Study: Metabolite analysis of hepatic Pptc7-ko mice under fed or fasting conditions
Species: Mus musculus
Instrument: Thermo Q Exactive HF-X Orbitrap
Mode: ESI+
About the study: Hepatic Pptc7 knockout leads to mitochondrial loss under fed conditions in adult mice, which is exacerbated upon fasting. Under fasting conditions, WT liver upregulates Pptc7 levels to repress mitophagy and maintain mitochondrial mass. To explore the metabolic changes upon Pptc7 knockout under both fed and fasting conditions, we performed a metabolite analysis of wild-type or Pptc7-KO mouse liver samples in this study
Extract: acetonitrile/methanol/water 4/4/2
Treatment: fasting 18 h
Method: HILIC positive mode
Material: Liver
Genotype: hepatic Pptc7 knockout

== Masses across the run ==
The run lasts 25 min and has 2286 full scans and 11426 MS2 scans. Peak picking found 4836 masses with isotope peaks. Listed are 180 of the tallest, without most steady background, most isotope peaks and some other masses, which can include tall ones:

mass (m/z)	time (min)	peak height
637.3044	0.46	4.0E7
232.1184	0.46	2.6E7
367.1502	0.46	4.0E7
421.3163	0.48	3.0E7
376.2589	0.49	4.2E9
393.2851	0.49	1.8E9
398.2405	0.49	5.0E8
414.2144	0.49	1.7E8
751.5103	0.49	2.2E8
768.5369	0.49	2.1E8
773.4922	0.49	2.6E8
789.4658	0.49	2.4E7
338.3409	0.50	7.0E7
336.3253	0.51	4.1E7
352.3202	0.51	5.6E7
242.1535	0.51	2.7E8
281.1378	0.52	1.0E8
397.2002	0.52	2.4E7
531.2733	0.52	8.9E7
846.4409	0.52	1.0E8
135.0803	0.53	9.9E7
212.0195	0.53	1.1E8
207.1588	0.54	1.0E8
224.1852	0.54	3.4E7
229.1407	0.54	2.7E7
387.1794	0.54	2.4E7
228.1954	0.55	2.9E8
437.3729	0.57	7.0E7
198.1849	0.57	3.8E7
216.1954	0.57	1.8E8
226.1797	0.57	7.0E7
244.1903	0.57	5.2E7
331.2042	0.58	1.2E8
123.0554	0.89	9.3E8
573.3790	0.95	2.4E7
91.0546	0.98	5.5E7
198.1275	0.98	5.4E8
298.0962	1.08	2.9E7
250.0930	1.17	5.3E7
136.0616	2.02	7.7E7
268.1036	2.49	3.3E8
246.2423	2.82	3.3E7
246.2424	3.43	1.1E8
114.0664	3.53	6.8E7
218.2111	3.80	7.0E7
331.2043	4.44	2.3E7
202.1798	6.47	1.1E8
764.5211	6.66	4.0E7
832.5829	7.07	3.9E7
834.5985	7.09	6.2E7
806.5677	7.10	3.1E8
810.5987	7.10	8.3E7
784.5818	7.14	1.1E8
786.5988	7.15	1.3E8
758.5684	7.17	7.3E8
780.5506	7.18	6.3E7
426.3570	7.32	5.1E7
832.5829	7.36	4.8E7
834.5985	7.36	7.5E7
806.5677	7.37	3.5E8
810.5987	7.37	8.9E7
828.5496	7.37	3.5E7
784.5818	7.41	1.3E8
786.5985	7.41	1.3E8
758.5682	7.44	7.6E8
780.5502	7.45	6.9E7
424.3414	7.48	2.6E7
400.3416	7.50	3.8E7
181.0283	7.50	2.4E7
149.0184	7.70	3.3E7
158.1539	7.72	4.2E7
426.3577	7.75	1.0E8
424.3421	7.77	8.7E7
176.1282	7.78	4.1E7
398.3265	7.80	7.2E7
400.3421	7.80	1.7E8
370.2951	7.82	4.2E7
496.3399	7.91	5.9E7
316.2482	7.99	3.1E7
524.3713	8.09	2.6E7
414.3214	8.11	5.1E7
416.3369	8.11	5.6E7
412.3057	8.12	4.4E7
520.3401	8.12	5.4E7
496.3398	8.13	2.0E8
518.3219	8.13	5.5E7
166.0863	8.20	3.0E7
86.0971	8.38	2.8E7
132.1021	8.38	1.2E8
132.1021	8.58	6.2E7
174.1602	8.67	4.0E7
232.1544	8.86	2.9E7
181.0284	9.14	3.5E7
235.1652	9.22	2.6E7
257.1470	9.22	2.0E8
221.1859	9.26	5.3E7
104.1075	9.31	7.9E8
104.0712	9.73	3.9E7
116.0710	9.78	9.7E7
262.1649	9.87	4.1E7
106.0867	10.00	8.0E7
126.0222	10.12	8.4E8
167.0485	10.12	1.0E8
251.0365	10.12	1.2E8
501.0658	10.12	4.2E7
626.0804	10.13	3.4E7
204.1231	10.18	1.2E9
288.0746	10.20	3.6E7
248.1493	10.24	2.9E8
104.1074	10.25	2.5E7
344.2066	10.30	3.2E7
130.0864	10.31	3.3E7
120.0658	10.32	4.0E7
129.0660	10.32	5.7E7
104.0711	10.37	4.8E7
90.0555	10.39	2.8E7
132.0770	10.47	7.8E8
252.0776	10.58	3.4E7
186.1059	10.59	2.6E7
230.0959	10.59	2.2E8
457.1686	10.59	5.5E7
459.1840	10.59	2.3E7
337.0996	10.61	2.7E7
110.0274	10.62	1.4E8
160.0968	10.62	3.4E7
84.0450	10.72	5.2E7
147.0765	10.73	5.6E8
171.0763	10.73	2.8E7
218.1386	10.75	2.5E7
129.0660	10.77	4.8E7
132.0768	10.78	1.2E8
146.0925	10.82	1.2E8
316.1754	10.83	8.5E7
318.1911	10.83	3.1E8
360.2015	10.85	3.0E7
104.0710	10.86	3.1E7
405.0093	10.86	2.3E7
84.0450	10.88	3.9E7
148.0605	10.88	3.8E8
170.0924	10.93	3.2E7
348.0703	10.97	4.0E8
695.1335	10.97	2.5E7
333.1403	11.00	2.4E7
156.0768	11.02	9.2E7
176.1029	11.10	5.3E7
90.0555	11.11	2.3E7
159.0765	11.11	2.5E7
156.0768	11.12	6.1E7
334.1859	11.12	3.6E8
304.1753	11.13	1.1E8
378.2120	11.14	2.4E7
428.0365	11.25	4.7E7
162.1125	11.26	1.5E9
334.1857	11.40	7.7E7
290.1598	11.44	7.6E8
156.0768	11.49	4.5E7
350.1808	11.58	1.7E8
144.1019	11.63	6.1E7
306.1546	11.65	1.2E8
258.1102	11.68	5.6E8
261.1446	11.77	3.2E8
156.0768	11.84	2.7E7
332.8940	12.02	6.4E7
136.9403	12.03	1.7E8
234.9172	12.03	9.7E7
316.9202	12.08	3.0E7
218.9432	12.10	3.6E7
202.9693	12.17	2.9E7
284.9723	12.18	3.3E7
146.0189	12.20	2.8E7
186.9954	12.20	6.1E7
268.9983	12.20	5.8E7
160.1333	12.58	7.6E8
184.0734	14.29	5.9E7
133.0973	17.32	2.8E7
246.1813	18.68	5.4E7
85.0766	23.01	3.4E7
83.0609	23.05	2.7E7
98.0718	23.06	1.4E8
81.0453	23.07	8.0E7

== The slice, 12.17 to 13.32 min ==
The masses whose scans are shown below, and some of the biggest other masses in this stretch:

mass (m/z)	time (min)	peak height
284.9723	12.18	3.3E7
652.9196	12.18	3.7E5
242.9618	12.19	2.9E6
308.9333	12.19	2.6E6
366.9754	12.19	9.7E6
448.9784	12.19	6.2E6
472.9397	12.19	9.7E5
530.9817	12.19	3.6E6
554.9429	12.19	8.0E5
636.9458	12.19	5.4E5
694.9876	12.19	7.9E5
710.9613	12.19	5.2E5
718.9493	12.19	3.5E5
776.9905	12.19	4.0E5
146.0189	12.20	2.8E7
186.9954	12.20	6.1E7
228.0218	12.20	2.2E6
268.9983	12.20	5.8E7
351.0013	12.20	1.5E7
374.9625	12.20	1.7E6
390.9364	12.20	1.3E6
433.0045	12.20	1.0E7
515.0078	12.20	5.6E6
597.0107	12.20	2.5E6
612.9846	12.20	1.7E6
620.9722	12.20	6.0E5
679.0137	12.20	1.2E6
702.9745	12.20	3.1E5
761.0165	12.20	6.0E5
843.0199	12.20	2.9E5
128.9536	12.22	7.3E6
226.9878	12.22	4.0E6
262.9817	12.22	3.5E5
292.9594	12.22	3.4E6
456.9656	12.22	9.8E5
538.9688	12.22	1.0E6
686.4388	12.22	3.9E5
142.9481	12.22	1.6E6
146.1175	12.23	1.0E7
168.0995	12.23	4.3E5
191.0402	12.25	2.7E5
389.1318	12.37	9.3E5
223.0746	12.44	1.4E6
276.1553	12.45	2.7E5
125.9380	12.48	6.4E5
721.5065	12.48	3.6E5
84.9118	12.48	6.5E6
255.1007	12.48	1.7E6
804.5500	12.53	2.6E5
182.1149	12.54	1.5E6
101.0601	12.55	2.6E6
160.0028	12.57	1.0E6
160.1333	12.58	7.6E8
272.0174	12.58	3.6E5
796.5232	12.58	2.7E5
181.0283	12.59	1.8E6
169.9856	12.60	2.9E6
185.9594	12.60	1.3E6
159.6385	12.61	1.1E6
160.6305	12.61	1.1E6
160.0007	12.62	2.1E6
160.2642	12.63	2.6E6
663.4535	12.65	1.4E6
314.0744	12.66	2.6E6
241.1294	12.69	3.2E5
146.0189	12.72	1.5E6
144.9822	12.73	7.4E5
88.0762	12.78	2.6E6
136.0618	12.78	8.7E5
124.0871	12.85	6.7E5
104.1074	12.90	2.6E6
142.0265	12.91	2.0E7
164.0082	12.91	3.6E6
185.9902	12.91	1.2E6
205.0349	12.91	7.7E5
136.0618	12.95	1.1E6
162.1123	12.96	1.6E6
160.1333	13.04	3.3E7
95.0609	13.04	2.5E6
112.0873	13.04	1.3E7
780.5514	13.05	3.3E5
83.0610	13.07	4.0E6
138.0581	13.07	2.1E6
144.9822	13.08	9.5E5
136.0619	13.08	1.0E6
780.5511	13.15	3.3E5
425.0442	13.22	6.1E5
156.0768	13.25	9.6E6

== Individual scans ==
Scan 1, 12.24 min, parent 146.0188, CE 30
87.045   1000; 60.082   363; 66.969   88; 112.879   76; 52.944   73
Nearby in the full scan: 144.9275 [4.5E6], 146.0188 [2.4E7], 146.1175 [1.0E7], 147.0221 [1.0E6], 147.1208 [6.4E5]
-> No confident match or formula.

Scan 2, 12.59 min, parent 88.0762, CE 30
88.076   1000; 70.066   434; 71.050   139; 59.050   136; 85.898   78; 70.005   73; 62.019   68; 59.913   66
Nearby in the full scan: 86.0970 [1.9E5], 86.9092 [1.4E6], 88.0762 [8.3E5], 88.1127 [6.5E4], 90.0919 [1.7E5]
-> Likely formula C4H9NO ([M+H]+, ion C4H10NO+). Confidence 0.83.
Structure candidates for C4H9NO [M+H]+, most likely first: 3-aminobut-3-en-2-ol, C=C(N)C(C)O 12%; 1-aminobut-3-en-1-ol, C=CCC(N)O 4%; 2-methylazetidin-2-ol, CC1(O)CCN1 4%; something else 80%
Assigned peaks: 88.076 precursor; 71.050 C4H7O+ (NH3 lost); 70.066 C4H8N+ (H2O lost); 59.050 C3H7O+ (CH3N lost)

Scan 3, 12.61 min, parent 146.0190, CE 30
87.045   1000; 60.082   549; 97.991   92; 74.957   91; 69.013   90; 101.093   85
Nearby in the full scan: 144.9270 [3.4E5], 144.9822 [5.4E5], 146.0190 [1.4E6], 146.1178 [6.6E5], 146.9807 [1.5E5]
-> Not annotated.

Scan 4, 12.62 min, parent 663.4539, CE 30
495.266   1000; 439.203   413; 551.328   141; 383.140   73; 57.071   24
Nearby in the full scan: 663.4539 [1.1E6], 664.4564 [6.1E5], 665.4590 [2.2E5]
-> [M+H]+ of C42H63O4P; probably Tris(2,4-di-tert-butylphenyl)phosphate, CC(C)(C)c1ccc(OP(=O)(Oc2ccc(C(C)(C)C)cc2C(C)(C)C)Oc2ccc(C(C)(C)C)cc2C(C)(C)C)c(C(C)(C)C)c1 or a near isomer. Confidence 0.83. Class: Organic phosphoric acids and derivatives.
Structure candidates for C42H63O4P [M+H]+, most likely first: Tris(2,4-di-tert-butylphenyl)phosphate, CC(C)(C)c1ccc(OP(=O)(Oc2ccc(C(C)(C)C)cc2C(C)(C)C)Oc2ccc(C(C)(C)C)cc2C(C)(C)C)c(C(C)(C)C)c1 43%; tris(3,5-ditert-butylphenyl) phosphate, CC(C)(C)c1cc(OP(=O)(Oc2cc(C(C)(C)C)cc(C(C)(C)C)c2)Oc2cc(C(C)(C)C)cc(C(C)(C)C)c2)cc(C(C)(C)C)c1 3%; something else 54%
Assigned peaks: 551.328 C34H48O4P+; 495.266 C30H40O4P+; 439.203 C26H32O4P+; 383.140 C22H24O4P+

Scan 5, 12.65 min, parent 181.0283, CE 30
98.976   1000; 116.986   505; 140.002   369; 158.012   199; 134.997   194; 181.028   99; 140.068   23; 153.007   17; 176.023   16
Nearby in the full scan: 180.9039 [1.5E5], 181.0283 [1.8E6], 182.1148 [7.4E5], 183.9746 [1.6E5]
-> Likely calcium adduct ion: CaC6H9N2O2+. Confidence 0.89.

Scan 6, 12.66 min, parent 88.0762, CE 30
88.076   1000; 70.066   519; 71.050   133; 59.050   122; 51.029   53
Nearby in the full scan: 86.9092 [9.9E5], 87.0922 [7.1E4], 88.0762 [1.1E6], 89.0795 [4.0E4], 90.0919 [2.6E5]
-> Likely formula C4H9NO ([M+H]+, ion C4H10NO+). Confidence 0.86.
Structure candidates for C4H9NO [M+H]+, most likely first: 3-aminobut-3-en-2-ol, C=C(N)C(C)O 12%; 1-aminobut-3-en-1-ol, C=CCC(N)O 4%; 2-methylazetidin-2-ol, CC1(O)CCN1 4%; something else 80%
Assigned peaks: 88.076 precursor; 71.050 C4H7O+ (NH3 lost); 70.066 C4H8N+ (H2O lost); 59.050 C3H7O+ (CH3N lost)

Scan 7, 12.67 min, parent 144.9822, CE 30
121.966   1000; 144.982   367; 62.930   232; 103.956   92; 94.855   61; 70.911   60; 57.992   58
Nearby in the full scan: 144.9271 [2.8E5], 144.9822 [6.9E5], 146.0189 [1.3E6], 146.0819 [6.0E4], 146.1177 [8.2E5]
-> Reads as inorganic or metal-containing ion. Confidence 0.80.

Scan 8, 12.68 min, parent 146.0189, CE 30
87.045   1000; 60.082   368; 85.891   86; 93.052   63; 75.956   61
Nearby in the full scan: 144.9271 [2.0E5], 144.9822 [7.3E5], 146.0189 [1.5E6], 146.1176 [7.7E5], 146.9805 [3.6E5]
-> Unknown.

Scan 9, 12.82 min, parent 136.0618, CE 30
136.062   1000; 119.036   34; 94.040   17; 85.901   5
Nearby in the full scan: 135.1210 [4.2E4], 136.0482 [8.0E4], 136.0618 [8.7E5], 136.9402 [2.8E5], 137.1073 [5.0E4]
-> Composition C5H6N5+; not identified further. Confidence 1.00.
Assigned peaks: 136.062 precursor; 119.036 C5H3N4+ (NH3 lost); 94.040 C4H4N3+ (CH2N2 lost)

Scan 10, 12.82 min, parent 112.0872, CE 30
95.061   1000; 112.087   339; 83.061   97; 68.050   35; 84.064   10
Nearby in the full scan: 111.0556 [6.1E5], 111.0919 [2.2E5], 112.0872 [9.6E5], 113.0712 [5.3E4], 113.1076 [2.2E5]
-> Histamine, NCCc1c[nH]cn1; C5H9N3, [M+H]+. No standard was run. Confidence 0.97. Class: Organonitrogen compounds.
Structure candidates for C5H9N3 [M+H]+, most likely first: Histamine, NCCc1c[nH]cn1 97%; something else 3%
Assigned peaks: 112.087 precursor; 95.061 C5H7N2+ (NH3 lost); 83.061 C4H7N2+ (CH3N lost)

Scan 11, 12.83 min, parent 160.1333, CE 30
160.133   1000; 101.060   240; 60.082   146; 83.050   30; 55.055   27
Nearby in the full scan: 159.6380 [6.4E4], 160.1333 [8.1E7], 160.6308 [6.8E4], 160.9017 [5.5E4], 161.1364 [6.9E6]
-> Composition C8H18NO2+; not identified further. Confidence 1.00.
Assigned peaks: 160.133 precursor; 101.060 C5H9O2+ (C3H9N lost); 83.050 C5H7O+; 60.082 C3H10N+; 55.055 C4H7+

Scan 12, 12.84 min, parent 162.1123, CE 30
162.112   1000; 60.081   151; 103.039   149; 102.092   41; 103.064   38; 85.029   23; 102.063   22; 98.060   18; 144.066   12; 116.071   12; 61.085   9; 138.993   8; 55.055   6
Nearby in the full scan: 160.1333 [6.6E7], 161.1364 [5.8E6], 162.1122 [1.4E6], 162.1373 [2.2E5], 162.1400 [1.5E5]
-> Composition C7H16NO3+; not identified further. Confidence 1.00.
Assigned peaks: 162.112 precursor; 116.071 C5H10NO2+ (C2H6O lost); 103.039 C4H7O3+ (C3H9N lost); 102.092 C5H12NO+ (C2H4O2 lost); 98.060 C5H8NO+; 85.029 C4H5O2+; 60.081 C3H10N+; 55.055 C4H7+

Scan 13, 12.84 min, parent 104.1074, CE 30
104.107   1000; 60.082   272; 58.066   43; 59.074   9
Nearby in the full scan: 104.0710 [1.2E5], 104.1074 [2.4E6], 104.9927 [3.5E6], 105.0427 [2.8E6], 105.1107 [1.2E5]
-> Choline, C[N+](C)(C)CCO; C5H14NO, [M]+. No standard was run. Confidence 0.93.
Structure candidates for C5H14NO [M]+, most likely first: Choline, C[N+](C)(C)CCO 93%; something else 7%
Assigned peaks: 104.107 precursor; 60.082 C3H10N+ protonated trimethylamine; 58.066 C3H8N+ dimethyliminium

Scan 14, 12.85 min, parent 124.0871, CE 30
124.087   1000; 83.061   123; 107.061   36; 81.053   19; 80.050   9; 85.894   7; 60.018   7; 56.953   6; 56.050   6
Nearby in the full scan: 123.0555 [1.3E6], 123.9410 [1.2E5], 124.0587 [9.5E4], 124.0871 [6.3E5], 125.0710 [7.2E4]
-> Composition C6H10N3+; not identified further. Confidence 1.00.
Assigned peaks: 124.087 precursor; 107.061 C6H7N2+ (NH3 lost); 83.061 C4H7N2+ (C2H3N lost); 80.050 C5H6N+ (CH4N2 lost); 56.050 C3H6N+ (C3H4N2 lost)

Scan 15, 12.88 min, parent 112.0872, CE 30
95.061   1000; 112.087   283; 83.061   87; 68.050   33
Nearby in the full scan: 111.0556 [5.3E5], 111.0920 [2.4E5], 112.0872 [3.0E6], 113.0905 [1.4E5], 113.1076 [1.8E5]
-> Histamine, NCCc1c[nH]cn1; C5H9N3, [M+H]+. No standard was run. Confidence 0.97. Class: Organonitrogen compounds.
Structure candidates for C5H9N3 [M+H]+, most likely first: Histamine, NCCc1c[nH]cn1 97%; something else 3%
Assigned peaks: 112.087 precursor; 95.061 C5H7N2+ (NH3 lost); 83.061 C4H7N2+ (CH3N lost)

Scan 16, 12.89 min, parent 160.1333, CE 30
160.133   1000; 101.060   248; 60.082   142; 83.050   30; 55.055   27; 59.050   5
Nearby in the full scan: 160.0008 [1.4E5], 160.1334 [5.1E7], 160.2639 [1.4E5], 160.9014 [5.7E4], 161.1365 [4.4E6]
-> Composition C8H18NO2+; not identified further. Confidence 1.00.
Assigned peaks: 160.133 precursor; 101.060 C5H9O2+ (C3H9N lost); 83.050 C5H7O+; 60.082 C3H10N+; 55.055 C4H7+

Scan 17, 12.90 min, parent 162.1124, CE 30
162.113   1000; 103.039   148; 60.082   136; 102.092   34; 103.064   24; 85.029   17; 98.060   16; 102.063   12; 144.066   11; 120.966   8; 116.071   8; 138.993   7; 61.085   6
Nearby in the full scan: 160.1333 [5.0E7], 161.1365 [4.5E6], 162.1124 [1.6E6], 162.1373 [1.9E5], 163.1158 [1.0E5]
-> Composition C7H16NO3+; not identified further. Confidence 1.00.
Assigned peaks: 162.113 precursor; 116.071 C5H10NO2+ (C2H6O lost); 103.039 C4H7O3+ (C3H9N lost); 102.092 C5H12NO+ (C2H4O2 lost); 98.060 C5H8NO+; 85.029 C4H5O2+; 60.082 C3H10N+

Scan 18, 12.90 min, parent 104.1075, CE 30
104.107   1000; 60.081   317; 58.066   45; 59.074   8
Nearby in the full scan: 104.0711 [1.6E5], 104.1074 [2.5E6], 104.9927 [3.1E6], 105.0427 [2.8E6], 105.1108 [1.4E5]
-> Choline, C[N+](C)(C)CCO; C5H14NO, [M]+. No standard was run. Confidence 0.93. Class: Organonitrogen compounds.
Structure candidates for C5H14NO [M]+, most likely first: Choline, C[N+](C)(C)CCO 93%; something else 7%
Assigned peaks: 104.107 precursor; 60.081 C3H10N+ protonated trimethylamine; 58.066 C3H8N+ dimethyliminium

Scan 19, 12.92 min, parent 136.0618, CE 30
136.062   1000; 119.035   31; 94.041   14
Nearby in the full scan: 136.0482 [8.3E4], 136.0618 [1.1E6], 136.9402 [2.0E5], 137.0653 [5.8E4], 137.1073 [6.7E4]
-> Composition C5H6N5+; not identified further. Confidence 1.00.
Assigned peaks: 136.062 precursor; 119.035 C5H3N4+ (NH3 lost); 94.041 C4H4N3+ (CH2N2 lost)

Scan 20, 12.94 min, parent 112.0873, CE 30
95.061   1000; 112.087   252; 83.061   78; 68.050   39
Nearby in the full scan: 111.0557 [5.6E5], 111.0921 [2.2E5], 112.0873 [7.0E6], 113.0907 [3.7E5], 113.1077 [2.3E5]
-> Histamine, NCCc1c[nH]cn1; C5H9N3, [M+H]+. No standard was run. Confidence 0.97. Class: Organonitrogen compounds.
Structure candidates for C5H9N3 [M+H]+, most likely first: Histamine, NCCc1c[nH]cn1 97%; something else 3%
Assigned peaks: 112.087 precursor; 95.061 C5H7N2+ (NH3 lost); 83.061 C4H7N2+ (CH3N lost)

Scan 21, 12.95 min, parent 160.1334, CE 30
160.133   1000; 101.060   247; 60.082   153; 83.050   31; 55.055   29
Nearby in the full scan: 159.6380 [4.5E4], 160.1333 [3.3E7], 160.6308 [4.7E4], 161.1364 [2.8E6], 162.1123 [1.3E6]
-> Composition C8H18NO2+; not identified further. Confidence 1.00.
Assigned peaks: 160.133 precursor; 101.060 C5H9O2+ (C3H9N lost); 83.050 C5H7O+; 60.082 C3H10N+; 55.055 C4H7+

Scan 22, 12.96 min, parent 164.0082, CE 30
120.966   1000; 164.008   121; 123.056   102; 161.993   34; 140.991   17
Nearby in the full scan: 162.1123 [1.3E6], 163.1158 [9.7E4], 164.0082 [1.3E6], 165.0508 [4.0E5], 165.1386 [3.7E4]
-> Ethanolamine phosphate, NCCOP(=O)(O)O; C2H8NO4P, [M+Na]+. No standard was run. Confidence 0.94. Class: Organic phosphoric acids and derivatives.
Structure candidates for C2H8NO4P [M+Na]+, most likely first: Ethanolamine phosphate, NCCOP(=O)(O)O 94%; something else 6%
Assigned peaks: 164.008 precursor; 120.966 H3NaO4P+ (C2H5N lost)

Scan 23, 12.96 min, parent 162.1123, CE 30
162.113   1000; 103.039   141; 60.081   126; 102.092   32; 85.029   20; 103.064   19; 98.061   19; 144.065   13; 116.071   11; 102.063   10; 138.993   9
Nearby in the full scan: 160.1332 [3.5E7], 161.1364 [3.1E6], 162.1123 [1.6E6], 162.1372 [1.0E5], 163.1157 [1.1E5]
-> Composition C7H16NO3+; not identified further. Confidence 1.00.
Assigned peaks: 162.113 precursor; 116.071 C5H10NO2+ (C2H6O lost); 103.039 C4H7O3+ (C3H9N lost); 102.092 C5H12NO+ (C2H4O2 lost); 98.061 C5H8NO+; 85.029 C4H5O2+; 60.081 C3H10N+

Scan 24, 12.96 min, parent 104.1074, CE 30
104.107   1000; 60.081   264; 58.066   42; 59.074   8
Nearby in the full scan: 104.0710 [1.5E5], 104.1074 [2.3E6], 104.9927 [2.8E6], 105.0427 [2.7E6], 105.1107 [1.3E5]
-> Choline, C[N+](C)(C)CCO; C5H14NO, [M]+. No standard was run. Confidence 0.93. Class: Organonitrogen compounds.
Structure candidates for C5H14NO [M]+, most likely first: Choline, C[N+](C)(C)CCO 93%; something else 7%
Assigned peaks: 104.107 precursor; 60.081 C3H10N+ protonated trimethylamine; 58.066 C3H8N+ dimethyliminium

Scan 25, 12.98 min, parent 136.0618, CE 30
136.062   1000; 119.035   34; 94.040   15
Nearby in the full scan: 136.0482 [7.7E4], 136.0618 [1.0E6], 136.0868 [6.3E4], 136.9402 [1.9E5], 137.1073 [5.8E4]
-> Composition C5H6N5+; not identified further. Confidence 1.00.
Assigned peaks: 136.062 precursor; 119.035 C5H3N4+ (NH3 lost); 94.040 C4H4N3+ (CH2N2 lost)

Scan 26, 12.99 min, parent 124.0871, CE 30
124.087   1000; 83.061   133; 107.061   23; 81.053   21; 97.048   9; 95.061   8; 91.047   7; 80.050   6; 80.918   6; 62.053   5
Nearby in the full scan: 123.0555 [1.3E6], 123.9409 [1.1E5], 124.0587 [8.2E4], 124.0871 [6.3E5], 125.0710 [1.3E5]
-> Composition C6H10N3+; not identified further. Confidence 0.95.
Assigned peaks: 124.087 precursor; 107.061 C6H7N2+ (NH3 lost); 95.061 C5H7N2+ (CH3N lost); 83.061 C4H7N2+ (C2H3N lost); 80.050 C5H6N+ (CH4N2 lost)

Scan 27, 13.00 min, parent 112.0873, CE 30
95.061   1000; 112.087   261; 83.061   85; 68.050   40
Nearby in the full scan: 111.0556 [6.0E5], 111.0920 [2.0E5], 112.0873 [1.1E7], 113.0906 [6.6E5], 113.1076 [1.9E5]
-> Histamine, NCCc1c[nH]cn1; C5H9N3, [M+H]+. No standard was run. Confidence 0.97. Class: Organonitrogen compounds.
Structure candidates for C5H9N3 [M+H]+, most likely first: Histamine, NCCc1c[nH]cn1 97%; something else 3%
Assigned peaks: 112.087 precursor; 95.061 C5H7N2+ (NH3 lost); 83.061 C4H7N2+ (CH3N lost); 68.050 C4H6N+ (CH4N2 lost)

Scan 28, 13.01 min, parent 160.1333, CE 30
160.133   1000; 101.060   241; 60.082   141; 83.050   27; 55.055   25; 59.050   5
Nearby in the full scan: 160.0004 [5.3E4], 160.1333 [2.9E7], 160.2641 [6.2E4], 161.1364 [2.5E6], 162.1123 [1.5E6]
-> Composition C8H18NO2+; not identified further. Confidence 1.00.
Assigned peaks: 160.133 precursor; 101.060 C5H9O2+ (C3H9N lost); 83.050 C5H7O+; 60.082 C3H10N+; 55.055 C4H7+

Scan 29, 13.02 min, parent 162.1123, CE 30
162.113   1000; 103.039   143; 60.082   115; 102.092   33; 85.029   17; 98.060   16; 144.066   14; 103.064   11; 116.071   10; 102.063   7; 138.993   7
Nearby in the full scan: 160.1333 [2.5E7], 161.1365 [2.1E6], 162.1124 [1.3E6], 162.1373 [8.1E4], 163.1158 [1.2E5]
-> Composition C7H16NO3+; not identified further. Confidence 1.00.
Assigned peaks: 162.113 precursor; 116.071 C5H10NO2+ (C2H6O lost); 103.039 C4H7O3+ (C3H9N lost); 102.092 C5H12NO+ (C2H4O2 lost); 98.060 C5H8NO+; 85.029 C4H5O2+; 60.082 C3H10N+

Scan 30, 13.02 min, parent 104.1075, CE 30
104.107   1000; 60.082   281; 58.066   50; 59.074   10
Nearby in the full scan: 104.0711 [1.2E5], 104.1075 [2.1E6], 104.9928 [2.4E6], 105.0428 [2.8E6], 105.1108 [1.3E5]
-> Choline, C[N+](C)(C)CCO; C5H14NO, [M]+. No standard was run. Confidence 0.93. Class: Organonitrogen compounds.
Structure candidates for C5H14NO [M]+, most likely first: Choline, C[N+](C)(C)CCO 93%; something else 7%
Assigned peaks: 104.107 precursor; 60.082 C3H10N+ protonated trimethylamine; 58.066 C3H8N+ dimethyliminium

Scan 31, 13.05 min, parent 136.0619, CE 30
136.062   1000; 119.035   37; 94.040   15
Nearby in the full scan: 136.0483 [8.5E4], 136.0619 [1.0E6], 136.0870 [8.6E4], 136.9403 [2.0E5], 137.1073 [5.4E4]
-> Composition C5H6N5+; not identified further. Possibly formed in the source. Confidence 1.00.
Assigned peaks: 136.062 precursor; 119.035 C5H3N4+ (NH3 lost); 94.040 C4H4N3+ (CH2N2 lost)

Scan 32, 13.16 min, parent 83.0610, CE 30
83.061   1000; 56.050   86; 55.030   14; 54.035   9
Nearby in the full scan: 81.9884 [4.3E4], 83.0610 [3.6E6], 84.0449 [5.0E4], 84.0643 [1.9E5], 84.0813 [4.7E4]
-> Best ion formula, uncertain: C4H7N2+. Confidence 0.83. Class: Azoles.
Structure candidates for C4H6N2 [M+H]+, most likely first: Fomepizole, Cc1cn[nH]c1 32%; 4-methylimidazole, Cc1cnc[nH]1 12%; 1-Methylimidazole, Cn1ccnc1 4%; 2-Methylimidazole, Cc1ncc[nH]1 4%; something else 48%
Assigned peaks: 83.061 precursor; 56.050 C3H6N+ (HCN lost); 55.030 C2H3N2+ (C2H4 lost); 54.035 C3H4N+ (CH3N lost)

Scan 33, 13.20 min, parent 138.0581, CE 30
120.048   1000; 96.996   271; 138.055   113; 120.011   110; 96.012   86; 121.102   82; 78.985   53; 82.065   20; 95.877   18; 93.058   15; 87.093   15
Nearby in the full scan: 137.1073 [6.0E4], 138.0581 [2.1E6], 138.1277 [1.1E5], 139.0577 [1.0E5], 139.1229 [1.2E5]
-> Losses from the precursor: H2O to 120.048. Formula candidates: C4H12NO2S+, score 0.80. If right, neutral C4H11NO2S, [M+H]+. Assuming C4H12NO2S+: fragment formulas: 120.048 C4H10NOS+, 96.012 CH6NO2S+, 78.985 CH3O2S+.

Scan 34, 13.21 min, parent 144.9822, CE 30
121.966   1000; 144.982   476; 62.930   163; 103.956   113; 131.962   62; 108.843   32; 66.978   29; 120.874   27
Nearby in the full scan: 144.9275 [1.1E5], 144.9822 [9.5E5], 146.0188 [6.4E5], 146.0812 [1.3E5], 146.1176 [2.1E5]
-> Reads as inorganic or metal-containing ion. Confidence 0.80.

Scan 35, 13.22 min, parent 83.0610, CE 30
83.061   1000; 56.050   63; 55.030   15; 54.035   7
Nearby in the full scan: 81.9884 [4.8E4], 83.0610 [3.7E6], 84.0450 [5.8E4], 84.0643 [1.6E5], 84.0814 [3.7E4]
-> Best ion formula, uncertain: C4H7N2+. Confidence 0.83. Class: Azoles.
Structure candidates for C4H6N2 [M+H]+, most likely first: Fomepizole, Cc1cn[nH]c1 32%; 4-methylimidazole, Cc1cnc[nH]1 12%; 1-Methylimidazole, Cn1ccnc1 4%; 2-Methylimidazole, Cc1ncc[nH]1 4%; something else 48%
Assigned peaks: 83.061 precursor; 56.050 C3H6N+ (HCN lost); 55.030 C2H3N2+ (C2H4 lost); 54.035 C3H4N+ (CH3N lost)

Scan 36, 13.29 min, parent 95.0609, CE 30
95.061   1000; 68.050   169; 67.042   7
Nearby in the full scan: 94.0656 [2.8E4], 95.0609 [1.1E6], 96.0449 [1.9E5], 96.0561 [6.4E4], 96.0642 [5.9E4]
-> Likely formula C5H6N2 ([M+H]+, ion C5H7N2+). Confidence 0.86.
Structure candidates for C5H6N2 [M+H]+, most likely first: 1-Vinylimidazole, C=Cn1ccnc1 13%; 3-Pyridinamine, Nc1cccnc1 4%; something else 83%
Assigned peaks: 95.061 precursor; 68.050 C4H6N+ (HCN lost)

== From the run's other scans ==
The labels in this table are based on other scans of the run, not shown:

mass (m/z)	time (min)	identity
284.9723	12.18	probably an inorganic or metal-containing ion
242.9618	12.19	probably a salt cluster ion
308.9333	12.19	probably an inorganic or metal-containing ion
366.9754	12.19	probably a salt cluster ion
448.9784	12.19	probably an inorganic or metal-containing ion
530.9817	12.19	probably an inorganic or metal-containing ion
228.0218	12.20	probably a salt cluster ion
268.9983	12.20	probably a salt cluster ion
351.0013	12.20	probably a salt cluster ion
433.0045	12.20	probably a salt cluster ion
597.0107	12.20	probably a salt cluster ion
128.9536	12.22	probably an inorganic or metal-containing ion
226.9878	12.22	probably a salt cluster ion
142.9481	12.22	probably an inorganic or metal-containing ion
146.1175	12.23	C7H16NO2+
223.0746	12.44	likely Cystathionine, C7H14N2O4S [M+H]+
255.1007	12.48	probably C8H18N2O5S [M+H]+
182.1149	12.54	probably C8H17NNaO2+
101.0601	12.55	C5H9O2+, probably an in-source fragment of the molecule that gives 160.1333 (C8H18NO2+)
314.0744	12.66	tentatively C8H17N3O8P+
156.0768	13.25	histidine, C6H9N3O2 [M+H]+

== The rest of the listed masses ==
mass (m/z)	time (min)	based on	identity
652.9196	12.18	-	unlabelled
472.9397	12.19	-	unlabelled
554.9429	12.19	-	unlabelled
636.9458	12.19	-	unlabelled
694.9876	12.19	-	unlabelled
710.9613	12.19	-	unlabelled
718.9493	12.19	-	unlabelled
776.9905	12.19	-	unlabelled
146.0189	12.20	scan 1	unlabelled
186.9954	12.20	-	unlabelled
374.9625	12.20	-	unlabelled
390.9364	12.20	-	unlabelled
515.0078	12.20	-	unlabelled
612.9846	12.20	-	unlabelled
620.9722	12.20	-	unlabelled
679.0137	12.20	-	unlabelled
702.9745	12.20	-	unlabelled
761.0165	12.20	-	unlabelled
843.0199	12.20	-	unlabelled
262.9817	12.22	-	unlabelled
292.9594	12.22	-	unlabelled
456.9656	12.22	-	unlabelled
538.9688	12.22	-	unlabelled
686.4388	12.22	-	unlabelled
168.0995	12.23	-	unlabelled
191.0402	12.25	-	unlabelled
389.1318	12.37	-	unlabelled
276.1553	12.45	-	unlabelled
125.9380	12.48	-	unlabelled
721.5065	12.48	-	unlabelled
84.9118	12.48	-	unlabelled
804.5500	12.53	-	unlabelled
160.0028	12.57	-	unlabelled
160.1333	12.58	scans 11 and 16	C8H18NO2+
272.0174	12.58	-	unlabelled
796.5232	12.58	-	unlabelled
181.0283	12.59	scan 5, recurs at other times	probably a calcium adduct ion (perhaps background, or a peak's tail)
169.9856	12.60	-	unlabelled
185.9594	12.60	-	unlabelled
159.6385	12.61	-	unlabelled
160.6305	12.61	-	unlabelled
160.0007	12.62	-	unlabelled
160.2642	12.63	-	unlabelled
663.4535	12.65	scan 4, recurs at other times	likely Tris(2,4-di-tert-butylphenyl)phosphate or an isomer, C42H63O4P [M+H]+, usually a lab contaminant (perhaps background, or a peak's tail)
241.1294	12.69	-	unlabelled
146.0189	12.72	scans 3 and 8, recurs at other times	unlabelled (perhaps background, or a peak's tail)
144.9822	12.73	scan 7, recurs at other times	probably an inorganic or metal-containing ion (perhaps background, or a peak's tail)
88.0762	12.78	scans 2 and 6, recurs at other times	probably C4H9NO [M+H]+ (perhaps background, or a peak's tail)
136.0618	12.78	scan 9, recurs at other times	C5H6N5+ (perhaps background, or a peak's tail)
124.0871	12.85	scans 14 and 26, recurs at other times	C6H10N3+ (perhaps background, or a peak's tail)
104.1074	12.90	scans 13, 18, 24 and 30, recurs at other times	Choline, C5H14NO [M]+ (perhaps background, or a peak's tail)
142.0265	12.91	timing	probably [M+H]+ of the molecule that gives 164.0082 (Ethanolamine phosphate)
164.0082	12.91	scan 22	Ethanolamine phosphate, C2H8NO4P [M+Na]+
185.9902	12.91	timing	probably [M+2Na-H]+ of the molecule that gives 164.0082 (Ethanolamine phosphate)
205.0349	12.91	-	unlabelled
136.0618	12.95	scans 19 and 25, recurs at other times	C5H6N5+ (perhaps background, or a peak's tail)
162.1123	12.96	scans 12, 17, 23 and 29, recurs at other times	C7H16NO3+ (perhaps background, or a peak's tail)
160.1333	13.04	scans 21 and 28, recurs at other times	C8H18NO2+ (perhaps background, or a peak's tail)
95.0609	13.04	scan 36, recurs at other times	probably C5H6N2 [M+H]+ (perhaps background, or a peak's tail)
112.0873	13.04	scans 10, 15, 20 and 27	Histamine, C5H9N3 [M+H]+
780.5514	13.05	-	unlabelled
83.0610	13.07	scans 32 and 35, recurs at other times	tentatively C4H7N2+ (perhaps background, or a peak's tail)
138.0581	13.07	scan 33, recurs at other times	unlabelled (perhaps background, or a peak's tail)
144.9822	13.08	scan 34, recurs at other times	probably an inorganic or metal-containing ion (perhaps background, or a peak's tail)
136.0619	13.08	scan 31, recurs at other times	C5H6N5+ (perhaps background, or a peak's tail)
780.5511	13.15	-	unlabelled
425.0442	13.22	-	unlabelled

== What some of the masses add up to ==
- At 12.91 min, 3 masses probably come from one molecule, Ethanolamine phosphate (C2H8NO4P): 164.0082 [M+Na]+, 142.0265 [M+H]+ and 185.9902 [M+2Na-H]+.